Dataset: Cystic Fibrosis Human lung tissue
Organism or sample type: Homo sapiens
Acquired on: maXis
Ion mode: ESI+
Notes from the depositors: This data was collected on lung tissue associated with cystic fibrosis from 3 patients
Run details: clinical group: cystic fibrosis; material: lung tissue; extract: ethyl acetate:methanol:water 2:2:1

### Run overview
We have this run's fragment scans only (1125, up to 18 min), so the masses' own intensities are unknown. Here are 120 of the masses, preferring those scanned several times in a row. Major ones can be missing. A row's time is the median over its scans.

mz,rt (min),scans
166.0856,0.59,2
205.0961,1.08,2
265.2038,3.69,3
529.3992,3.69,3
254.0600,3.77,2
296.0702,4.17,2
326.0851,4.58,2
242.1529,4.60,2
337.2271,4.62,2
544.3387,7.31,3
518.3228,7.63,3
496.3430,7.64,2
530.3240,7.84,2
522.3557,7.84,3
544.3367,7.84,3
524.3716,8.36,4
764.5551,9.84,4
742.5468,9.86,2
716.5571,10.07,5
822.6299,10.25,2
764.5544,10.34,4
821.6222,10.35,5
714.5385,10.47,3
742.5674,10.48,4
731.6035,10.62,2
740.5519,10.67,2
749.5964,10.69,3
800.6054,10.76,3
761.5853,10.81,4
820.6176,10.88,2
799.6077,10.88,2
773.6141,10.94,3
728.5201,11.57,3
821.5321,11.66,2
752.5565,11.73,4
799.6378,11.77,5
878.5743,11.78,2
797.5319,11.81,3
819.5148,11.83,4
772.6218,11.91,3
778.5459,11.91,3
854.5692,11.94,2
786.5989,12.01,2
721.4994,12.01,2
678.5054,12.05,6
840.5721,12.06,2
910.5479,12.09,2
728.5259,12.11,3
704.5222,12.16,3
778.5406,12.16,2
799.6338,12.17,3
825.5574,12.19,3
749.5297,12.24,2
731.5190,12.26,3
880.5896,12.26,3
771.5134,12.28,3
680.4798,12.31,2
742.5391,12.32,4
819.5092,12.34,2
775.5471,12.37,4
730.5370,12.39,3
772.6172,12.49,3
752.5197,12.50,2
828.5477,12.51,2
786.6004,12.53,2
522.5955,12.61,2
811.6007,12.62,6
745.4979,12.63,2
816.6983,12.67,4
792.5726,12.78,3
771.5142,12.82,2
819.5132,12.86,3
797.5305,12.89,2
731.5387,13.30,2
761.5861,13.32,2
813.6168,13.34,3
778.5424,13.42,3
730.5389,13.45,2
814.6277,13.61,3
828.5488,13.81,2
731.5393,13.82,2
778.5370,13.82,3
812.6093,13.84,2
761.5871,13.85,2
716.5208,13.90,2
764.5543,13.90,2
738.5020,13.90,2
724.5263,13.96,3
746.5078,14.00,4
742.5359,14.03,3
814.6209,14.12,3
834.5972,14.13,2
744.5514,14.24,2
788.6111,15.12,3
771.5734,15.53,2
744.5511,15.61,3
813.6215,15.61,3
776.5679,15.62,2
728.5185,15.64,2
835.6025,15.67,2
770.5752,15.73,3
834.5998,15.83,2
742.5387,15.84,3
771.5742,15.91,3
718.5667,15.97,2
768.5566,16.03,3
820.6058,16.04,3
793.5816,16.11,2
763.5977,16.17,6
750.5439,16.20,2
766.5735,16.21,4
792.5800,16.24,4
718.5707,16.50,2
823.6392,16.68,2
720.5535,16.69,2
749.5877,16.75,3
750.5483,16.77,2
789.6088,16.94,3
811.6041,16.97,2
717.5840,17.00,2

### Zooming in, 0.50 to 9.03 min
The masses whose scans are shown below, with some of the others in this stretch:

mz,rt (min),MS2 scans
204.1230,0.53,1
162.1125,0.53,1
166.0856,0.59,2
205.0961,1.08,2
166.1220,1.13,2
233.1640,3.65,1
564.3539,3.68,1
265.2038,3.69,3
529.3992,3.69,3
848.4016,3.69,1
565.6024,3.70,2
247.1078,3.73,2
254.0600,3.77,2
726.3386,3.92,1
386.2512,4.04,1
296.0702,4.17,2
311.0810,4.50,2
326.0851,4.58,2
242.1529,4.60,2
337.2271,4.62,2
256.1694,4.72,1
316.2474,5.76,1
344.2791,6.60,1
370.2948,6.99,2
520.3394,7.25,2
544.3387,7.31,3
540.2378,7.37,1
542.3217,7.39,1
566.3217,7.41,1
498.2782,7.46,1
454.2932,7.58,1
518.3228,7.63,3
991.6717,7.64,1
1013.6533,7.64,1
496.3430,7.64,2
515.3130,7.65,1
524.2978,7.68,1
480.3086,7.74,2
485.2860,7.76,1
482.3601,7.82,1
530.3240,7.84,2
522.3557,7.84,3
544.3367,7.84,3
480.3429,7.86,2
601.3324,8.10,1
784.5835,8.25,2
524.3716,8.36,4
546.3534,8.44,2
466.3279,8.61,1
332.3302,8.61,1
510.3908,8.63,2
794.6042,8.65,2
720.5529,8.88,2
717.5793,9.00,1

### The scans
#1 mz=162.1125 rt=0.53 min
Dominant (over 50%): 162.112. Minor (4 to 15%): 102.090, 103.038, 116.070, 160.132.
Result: The ion is C7H16NO3+.
Fragment ions: 102.090 C5H12NO+ loss of C2H4O2 | 103.038 C4H7O3+ loss of C3H9N | 116.070 C5H10NO2+ loss of C2H6O | 162.112 C7H16NO3+ precursor

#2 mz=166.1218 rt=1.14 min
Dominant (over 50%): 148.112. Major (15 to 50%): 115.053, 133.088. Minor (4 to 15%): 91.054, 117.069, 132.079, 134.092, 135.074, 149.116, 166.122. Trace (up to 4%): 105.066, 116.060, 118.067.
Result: The ion is C10H16NO+. Likely class: Benzene and substituted derivatives.
Fragment ions: 91.054 C7H7+ loss of C3H9NO | 117.069 C9H9+ | 148.112 C10H14N+ loss of H2O | 166.122 C10H16NO+ precursor

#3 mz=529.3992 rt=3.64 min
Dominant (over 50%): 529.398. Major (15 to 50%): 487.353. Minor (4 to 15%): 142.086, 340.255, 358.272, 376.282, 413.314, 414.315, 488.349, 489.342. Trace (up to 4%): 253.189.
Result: Likely Rocuronium, C=CC[N+]1(C2CC3C4CCC5CC(O)C(N6CCOCC6)CC5(C)C4CCC3(C)C2OC(C)=O)CCCC1 (C32H53N2O4, [M]+). Likely class: Steroids and steroid derivatives.
Fragment ions: 142.086 C7H12NO2+ | 253.189 C14H25N2O2+ | 358.272 C23H36NO2+ | 376.282 C23H38NO3+ | 413.314 C26H41N2O2+ | 414.315 C30H40N+ | 487.353 C29H47N2O4+ loss of C3H6 | 529.398 C32H53N2O4+ precursor
Ranked candidates for C32H53N2O4 [M]+: Rocuronium, C=CC[N+]1(C2CC3C4CCC5CC(O)C(N6CCOCC6)CC5(C)C4CCC3(C)C2OC(C)=O)CCCC1 (89%) | not listed (11%)

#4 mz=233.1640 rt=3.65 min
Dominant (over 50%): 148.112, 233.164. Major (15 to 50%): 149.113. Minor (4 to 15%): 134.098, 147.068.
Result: Ion C14H21N2O+, likely [M+H]+ of C14H20N2O; structure open.
Fragment ions: 148.112 C10H14N+ loss of C4H7NO | 233.164 C14H21N2O+ precursor

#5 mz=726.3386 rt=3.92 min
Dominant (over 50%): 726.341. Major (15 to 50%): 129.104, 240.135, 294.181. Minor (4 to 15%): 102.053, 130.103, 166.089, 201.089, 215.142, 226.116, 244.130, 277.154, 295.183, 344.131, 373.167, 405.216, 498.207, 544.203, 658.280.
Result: Formula only (level 4): C39H44FN7O6, [M+H]+.
Fragment ions: 129.104 C6H13N2O+ | 130.103 C7H13FN+ | 166.089 C6H13FNO3+ | 226.116 C5H16N5O5+ | 544.203 C29H27FN5O5+ | 658.280 C34H37FN7O6+ loss of C5H8 | 726.341 C39H45FN7O6+ precursor

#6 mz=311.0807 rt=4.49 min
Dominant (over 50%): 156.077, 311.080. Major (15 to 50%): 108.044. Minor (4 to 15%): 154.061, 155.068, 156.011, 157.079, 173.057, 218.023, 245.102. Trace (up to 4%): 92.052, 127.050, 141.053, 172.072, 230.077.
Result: Likely Sulfadimethoxine, COc1cc(NS(=O)(=O)c2ccc(N)cc2)nc(OC)n1 (C12H14N4O4S, [M+H]+). Likely class: Benzene and substituted derivatives.
Fragment ions: 108.044 C6H6NO+ | 154.061 C6H8N3O2+ from *Nc1cc(OC)nc(OC)n1 | 156.011 C6H6NO2S+ from *S(=O)(=O)c1ccc(N)cc1 | 156.077 C6H10N3O2+ from *Nc1cc(OC)nc(OC)n1 | 172.072 C6H10N3O3+ | 173.057 C6H9N2O4+ | 218.023 C6H8N3O4S+ from *S(=O)(=O)Nc1cc(OC)nc(OC)n1 | 245.102 C12H13N4O2+ loss of H2O2S | 311.080 C12H15N4O4S+ precursor
Ranked candidates for C12H14N4O4S [M+H]+: Sulfadimethoxine, COc1cc(NS(=O)(=O)c2ccc(N)cc2)nc(OC)n1 (78%) | sulphamoprine, COc1cc(OC)nc(NS(=O)(=O)c2ccc(N)cc2)n1 (9%) | Sulfadoxine, COc1ncnc(NS(=O)(=O)c2ccc(N)cc2)c1OC (5%) | not listed (8%)

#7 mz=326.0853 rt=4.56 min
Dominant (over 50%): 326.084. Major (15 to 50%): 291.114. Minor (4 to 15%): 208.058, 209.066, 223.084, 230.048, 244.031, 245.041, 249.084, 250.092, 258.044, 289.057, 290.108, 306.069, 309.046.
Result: C18H13ClFN3, seen as [M+H]+; assigned to Midazolam, Cc1ncc2n1-c1ccc(Cl)cc1C(c1ccccc1F)=NC2.

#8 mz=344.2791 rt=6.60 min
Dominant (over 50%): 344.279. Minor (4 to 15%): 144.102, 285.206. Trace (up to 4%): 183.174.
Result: The ion is C19H38NO4+. Likely class: Fatty Acyls.
Fragment ions: 144.102 C7H14NO2+ | 183.174 C12H23O+ | 285.206 C16H29O4+ loss of C3H9N | 344.279 C19H38NO4+ precursor

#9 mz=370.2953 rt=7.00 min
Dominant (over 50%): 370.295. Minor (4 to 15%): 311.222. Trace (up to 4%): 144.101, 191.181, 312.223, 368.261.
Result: The ion is C21H40NO4+.
Fragment ions: 144.101 C7H14NO2+ | 191.181 C14H23+ | 311.222 C18H31O4+ loss of C3H9N | 370.295 C21H40NO4+ precursor

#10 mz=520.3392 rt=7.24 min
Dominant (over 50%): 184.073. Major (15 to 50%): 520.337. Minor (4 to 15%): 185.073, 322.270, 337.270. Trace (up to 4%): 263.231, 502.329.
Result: Likely the lipid LPC 18:2 (C26H50NO7P, [M+H]+).

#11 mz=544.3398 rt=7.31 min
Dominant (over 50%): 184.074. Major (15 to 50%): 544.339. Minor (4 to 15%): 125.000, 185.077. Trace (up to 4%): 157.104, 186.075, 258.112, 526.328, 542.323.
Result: A weak lead: LPC 20:4, C28H50NO7P, [M+H]+.

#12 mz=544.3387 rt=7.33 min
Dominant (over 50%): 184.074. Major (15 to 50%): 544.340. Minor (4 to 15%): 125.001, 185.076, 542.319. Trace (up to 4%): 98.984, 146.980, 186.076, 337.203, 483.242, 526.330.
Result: A weak lead: LPC 20:4, C28H50NO7P, [M+H]+.

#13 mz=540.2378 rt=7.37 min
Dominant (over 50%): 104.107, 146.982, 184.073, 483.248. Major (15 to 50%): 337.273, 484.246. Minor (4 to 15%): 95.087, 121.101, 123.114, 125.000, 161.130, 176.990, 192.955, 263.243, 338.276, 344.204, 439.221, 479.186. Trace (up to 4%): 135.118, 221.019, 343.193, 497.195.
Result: No confident formula. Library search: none.

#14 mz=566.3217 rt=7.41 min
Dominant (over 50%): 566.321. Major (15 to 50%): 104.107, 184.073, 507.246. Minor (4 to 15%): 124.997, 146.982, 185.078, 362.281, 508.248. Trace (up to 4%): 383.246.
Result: The ion is C28H50NNaO7P+. Likely class: Glycerophospholipids.
Fragment ions: 104.107 C5H14NO+ | 507.246 C25H41NaO7P+ loss of C3H9N | 566.321 C28H50NNaO7P+ precursor

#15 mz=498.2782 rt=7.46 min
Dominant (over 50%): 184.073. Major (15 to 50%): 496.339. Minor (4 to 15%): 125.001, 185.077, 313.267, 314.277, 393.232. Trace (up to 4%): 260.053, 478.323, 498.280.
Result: A weak lead: LPS 16:0, C22H44NO9P, [M+H]+.

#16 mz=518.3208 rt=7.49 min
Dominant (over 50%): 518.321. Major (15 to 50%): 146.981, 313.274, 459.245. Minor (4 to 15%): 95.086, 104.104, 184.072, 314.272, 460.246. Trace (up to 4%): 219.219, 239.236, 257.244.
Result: A weak lead: LPC 16:0, C24H50NO7P, [M+Na]+.
Fragment ions: 95.086 C7H11+ | 239.236 C16H31O+ | 313.274 C19H37O3+ | 459.245 C21H41NaO7P+ loss of C3H9N | 518.321 C24H50NNaO7P+ precursor

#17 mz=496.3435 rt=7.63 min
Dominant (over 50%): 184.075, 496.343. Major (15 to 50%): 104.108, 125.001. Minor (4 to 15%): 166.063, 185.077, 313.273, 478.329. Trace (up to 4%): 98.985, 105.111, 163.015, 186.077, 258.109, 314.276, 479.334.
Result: Comes out with scan 16, and the two masses fit one molecule, C24H50NO7P, as [M+Na]+ there and [M+H]+ here. [M+H]+ of LPC 16:0, C24H50NO7P; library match, given at the level the spectrum supports. Class: lysophosphatidylcholine.
Fragment ions: 104.108 C5H14NO+ | 166.063 C5H13NO3P+ | 258.109 C8H21NO6P+ | 313.273 C19H37O3+ | 478.329 C24H49NO6P+ loss of H2O | 496.343 C24H51NO7P+ precursor

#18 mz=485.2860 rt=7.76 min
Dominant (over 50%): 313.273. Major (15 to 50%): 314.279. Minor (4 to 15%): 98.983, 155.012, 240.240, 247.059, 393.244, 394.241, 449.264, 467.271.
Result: Lipid LPG 16:0 (C22H45O9P, [M+H]+); chains and positions are not fixed.
Fragment ions: 313.273 C19H37O3+ | 449.264 C22H42O7P+ loss of 2 H2O

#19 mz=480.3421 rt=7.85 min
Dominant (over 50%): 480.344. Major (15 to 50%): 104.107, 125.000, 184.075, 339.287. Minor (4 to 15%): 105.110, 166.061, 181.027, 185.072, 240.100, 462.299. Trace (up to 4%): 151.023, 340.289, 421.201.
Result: Ion C24H51NO6P+, likely [M+H]+ of C24H50NO6P; structure open. Likely class: Glycerophospholipids.
Fragment ions: 104.107 C5H14NO+ | 339.287 C21H39O3+ | 480.344 C24H51NO6P+ precursor

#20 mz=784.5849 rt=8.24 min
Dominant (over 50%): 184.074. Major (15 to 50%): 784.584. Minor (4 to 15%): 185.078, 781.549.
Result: Ion C44H83NO8P+, likely [M+H]+ of C44H82NO8P; structure open. Likely class: Glycerophospholipids.

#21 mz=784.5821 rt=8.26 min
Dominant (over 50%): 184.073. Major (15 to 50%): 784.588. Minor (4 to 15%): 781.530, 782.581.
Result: Ion C44H83NO8P+, likely [M+H]+ of C44H82NO8P; structure open. Likely class: Glycerophospholipids.

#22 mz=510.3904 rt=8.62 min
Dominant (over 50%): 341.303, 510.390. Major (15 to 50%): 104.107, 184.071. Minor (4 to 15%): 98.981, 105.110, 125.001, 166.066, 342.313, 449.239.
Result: Ion C26H57NO6P+, likely [M+H]+ of C26H56NO6P; structure open. Likely class: Glycerophospholipids.
Fragment ions: 104.107 C5H14NO+ | 341.303 C21H41O3+ | 510.390 C26H57NO6P+ precursor

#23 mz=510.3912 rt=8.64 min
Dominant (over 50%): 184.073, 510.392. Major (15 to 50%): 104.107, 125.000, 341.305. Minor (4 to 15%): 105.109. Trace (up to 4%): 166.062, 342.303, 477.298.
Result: Likely the lipid LPC O-18:0 (C26H56NO6P, [M+H]+).
Fragment ions: 104.107 C5H14NO+ | 166.062 C5H13NO3P+ | 341.305 C21H41O3+ | 510.392 C26H57NO6P+ precursor

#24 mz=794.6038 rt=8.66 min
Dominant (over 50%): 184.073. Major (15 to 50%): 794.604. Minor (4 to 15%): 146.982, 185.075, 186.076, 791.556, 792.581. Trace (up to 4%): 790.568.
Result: Ion C46H85NO7P+, likely [M+H]+ of C46H84NO7P; structure open. Likely class: Glycerophospholipids. A better scan would help confirm this.

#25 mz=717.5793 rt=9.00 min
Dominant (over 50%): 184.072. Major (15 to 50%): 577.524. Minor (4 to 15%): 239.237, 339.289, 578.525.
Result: Candidate ion formulas, none certain: C41H82O7P+, score 0.47. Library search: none.

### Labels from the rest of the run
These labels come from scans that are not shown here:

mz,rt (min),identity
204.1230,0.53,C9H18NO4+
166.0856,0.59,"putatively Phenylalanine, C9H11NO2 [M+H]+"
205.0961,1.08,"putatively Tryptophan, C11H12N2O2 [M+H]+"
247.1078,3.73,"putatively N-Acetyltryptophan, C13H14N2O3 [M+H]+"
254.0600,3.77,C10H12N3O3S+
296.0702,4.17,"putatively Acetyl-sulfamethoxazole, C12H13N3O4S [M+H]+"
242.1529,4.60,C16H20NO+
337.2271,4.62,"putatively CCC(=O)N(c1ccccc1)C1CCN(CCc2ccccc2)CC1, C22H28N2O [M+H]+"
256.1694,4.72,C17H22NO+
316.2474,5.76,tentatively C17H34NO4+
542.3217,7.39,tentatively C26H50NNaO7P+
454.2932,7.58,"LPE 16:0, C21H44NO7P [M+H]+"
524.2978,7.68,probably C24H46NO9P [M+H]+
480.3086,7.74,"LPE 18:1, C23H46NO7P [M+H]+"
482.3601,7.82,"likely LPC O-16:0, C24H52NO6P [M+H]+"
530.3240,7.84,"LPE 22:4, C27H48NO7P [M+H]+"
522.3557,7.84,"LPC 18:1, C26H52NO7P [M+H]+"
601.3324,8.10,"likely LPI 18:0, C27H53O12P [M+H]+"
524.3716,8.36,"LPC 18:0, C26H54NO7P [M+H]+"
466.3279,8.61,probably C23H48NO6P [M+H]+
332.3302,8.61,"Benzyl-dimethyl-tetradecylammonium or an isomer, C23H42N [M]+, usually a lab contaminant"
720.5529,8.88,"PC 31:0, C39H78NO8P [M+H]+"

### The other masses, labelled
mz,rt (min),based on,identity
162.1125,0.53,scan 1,C7H16NO3+
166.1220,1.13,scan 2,C10H16NO+
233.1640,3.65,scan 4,probably C14H20N2O [M+H]+
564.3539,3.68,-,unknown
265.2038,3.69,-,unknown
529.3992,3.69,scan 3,"likely Rocuronium, C32H53N2O4 [M]+"
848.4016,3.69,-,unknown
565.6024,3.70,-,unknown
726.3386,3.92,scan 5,probably C39H44FN7O6 [M+H]+
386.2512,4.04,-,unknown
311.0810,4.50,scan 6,"likely Sulfadimethoxine, C12H14N4O4S [M+H]+, often an added standard"
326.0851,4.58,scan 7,"likely Midazolam, C18H13ClFN3 [M+H]+"
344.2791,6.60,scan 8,C19H38NO4+
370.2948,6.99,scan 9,C21H40NO4+
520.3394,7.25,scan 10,"likely LPC 18:2, C26H50NO7P [M+H]+"
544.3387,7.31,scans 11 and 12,"tentatively LPC 20:4, C28H50NO7P [M+H]+"
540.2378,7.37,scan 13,unknown
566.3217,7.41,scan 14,C28H50NNaO7P+
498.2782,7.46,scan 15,"tentatively LPS 16:0, C22H44NO9P [M+H]+"
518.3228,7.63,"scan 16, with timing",probably [M+Na]+ of the molecule that gives 496.3430 (putatively LPC 16:0)
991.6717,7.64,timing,probably [2M+H]+ of the molecule that gives 496.3430 (putatively LPC 16:0)
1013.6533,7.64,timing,probably [2M+Na]+ of the molecule that gives 496.3430 (putatively LPC 16:0)
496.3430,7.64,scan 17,"putatively LPC 16:0, C24H50NO7P [M+H]+"
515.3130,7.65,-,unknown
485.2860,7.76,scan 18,"LPG 16:0, C22H45O9P [M+H]+"
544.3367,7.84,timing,probably [M+Na]+ of the molecule that gives 522.3557 (LPC 18:1)
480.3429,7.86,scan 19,probably C24H50NO6P [M+H]+
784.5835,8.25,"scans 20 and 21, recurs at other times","probably C44H82NO8P [M+H]+ (perhaps background, or a peak's tail)"
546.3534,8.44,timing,probably [M+Na]+ of the molecule that gives 524.3716 (LPC 18:0)
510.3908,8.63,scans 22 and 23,"likely LPC O-18:0, C26H56NO6P [M+H]+"
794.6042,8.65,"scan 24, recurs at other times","probably C46H84NO7P [M+H]+ (perhaps background, or a peak's tail)"
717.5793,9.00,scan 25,unknown

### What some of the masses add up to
- At 7.64 min, 4 masses probably come from one molecule, putatively LPC 16:0 (C24H50NO7P): 496.3430 [M+H]+, 518.3228 [M+Na]+, 991.6717 [2M+H]+ and 1013.6533 [2M+Na]+.
- At 7.84 min, 2 masses probably come from one molecule, LPC 18:1 (C26H52NO7P): 522.3557 [M+H]+ and 544.3367 [M+Na]+.
- At 8.36 min, 2 masses probably come from one molecule, LPC 18:0 (C26H54NO7P): 524.3716 [M+H]+ and 546.3534 [M+Na]+.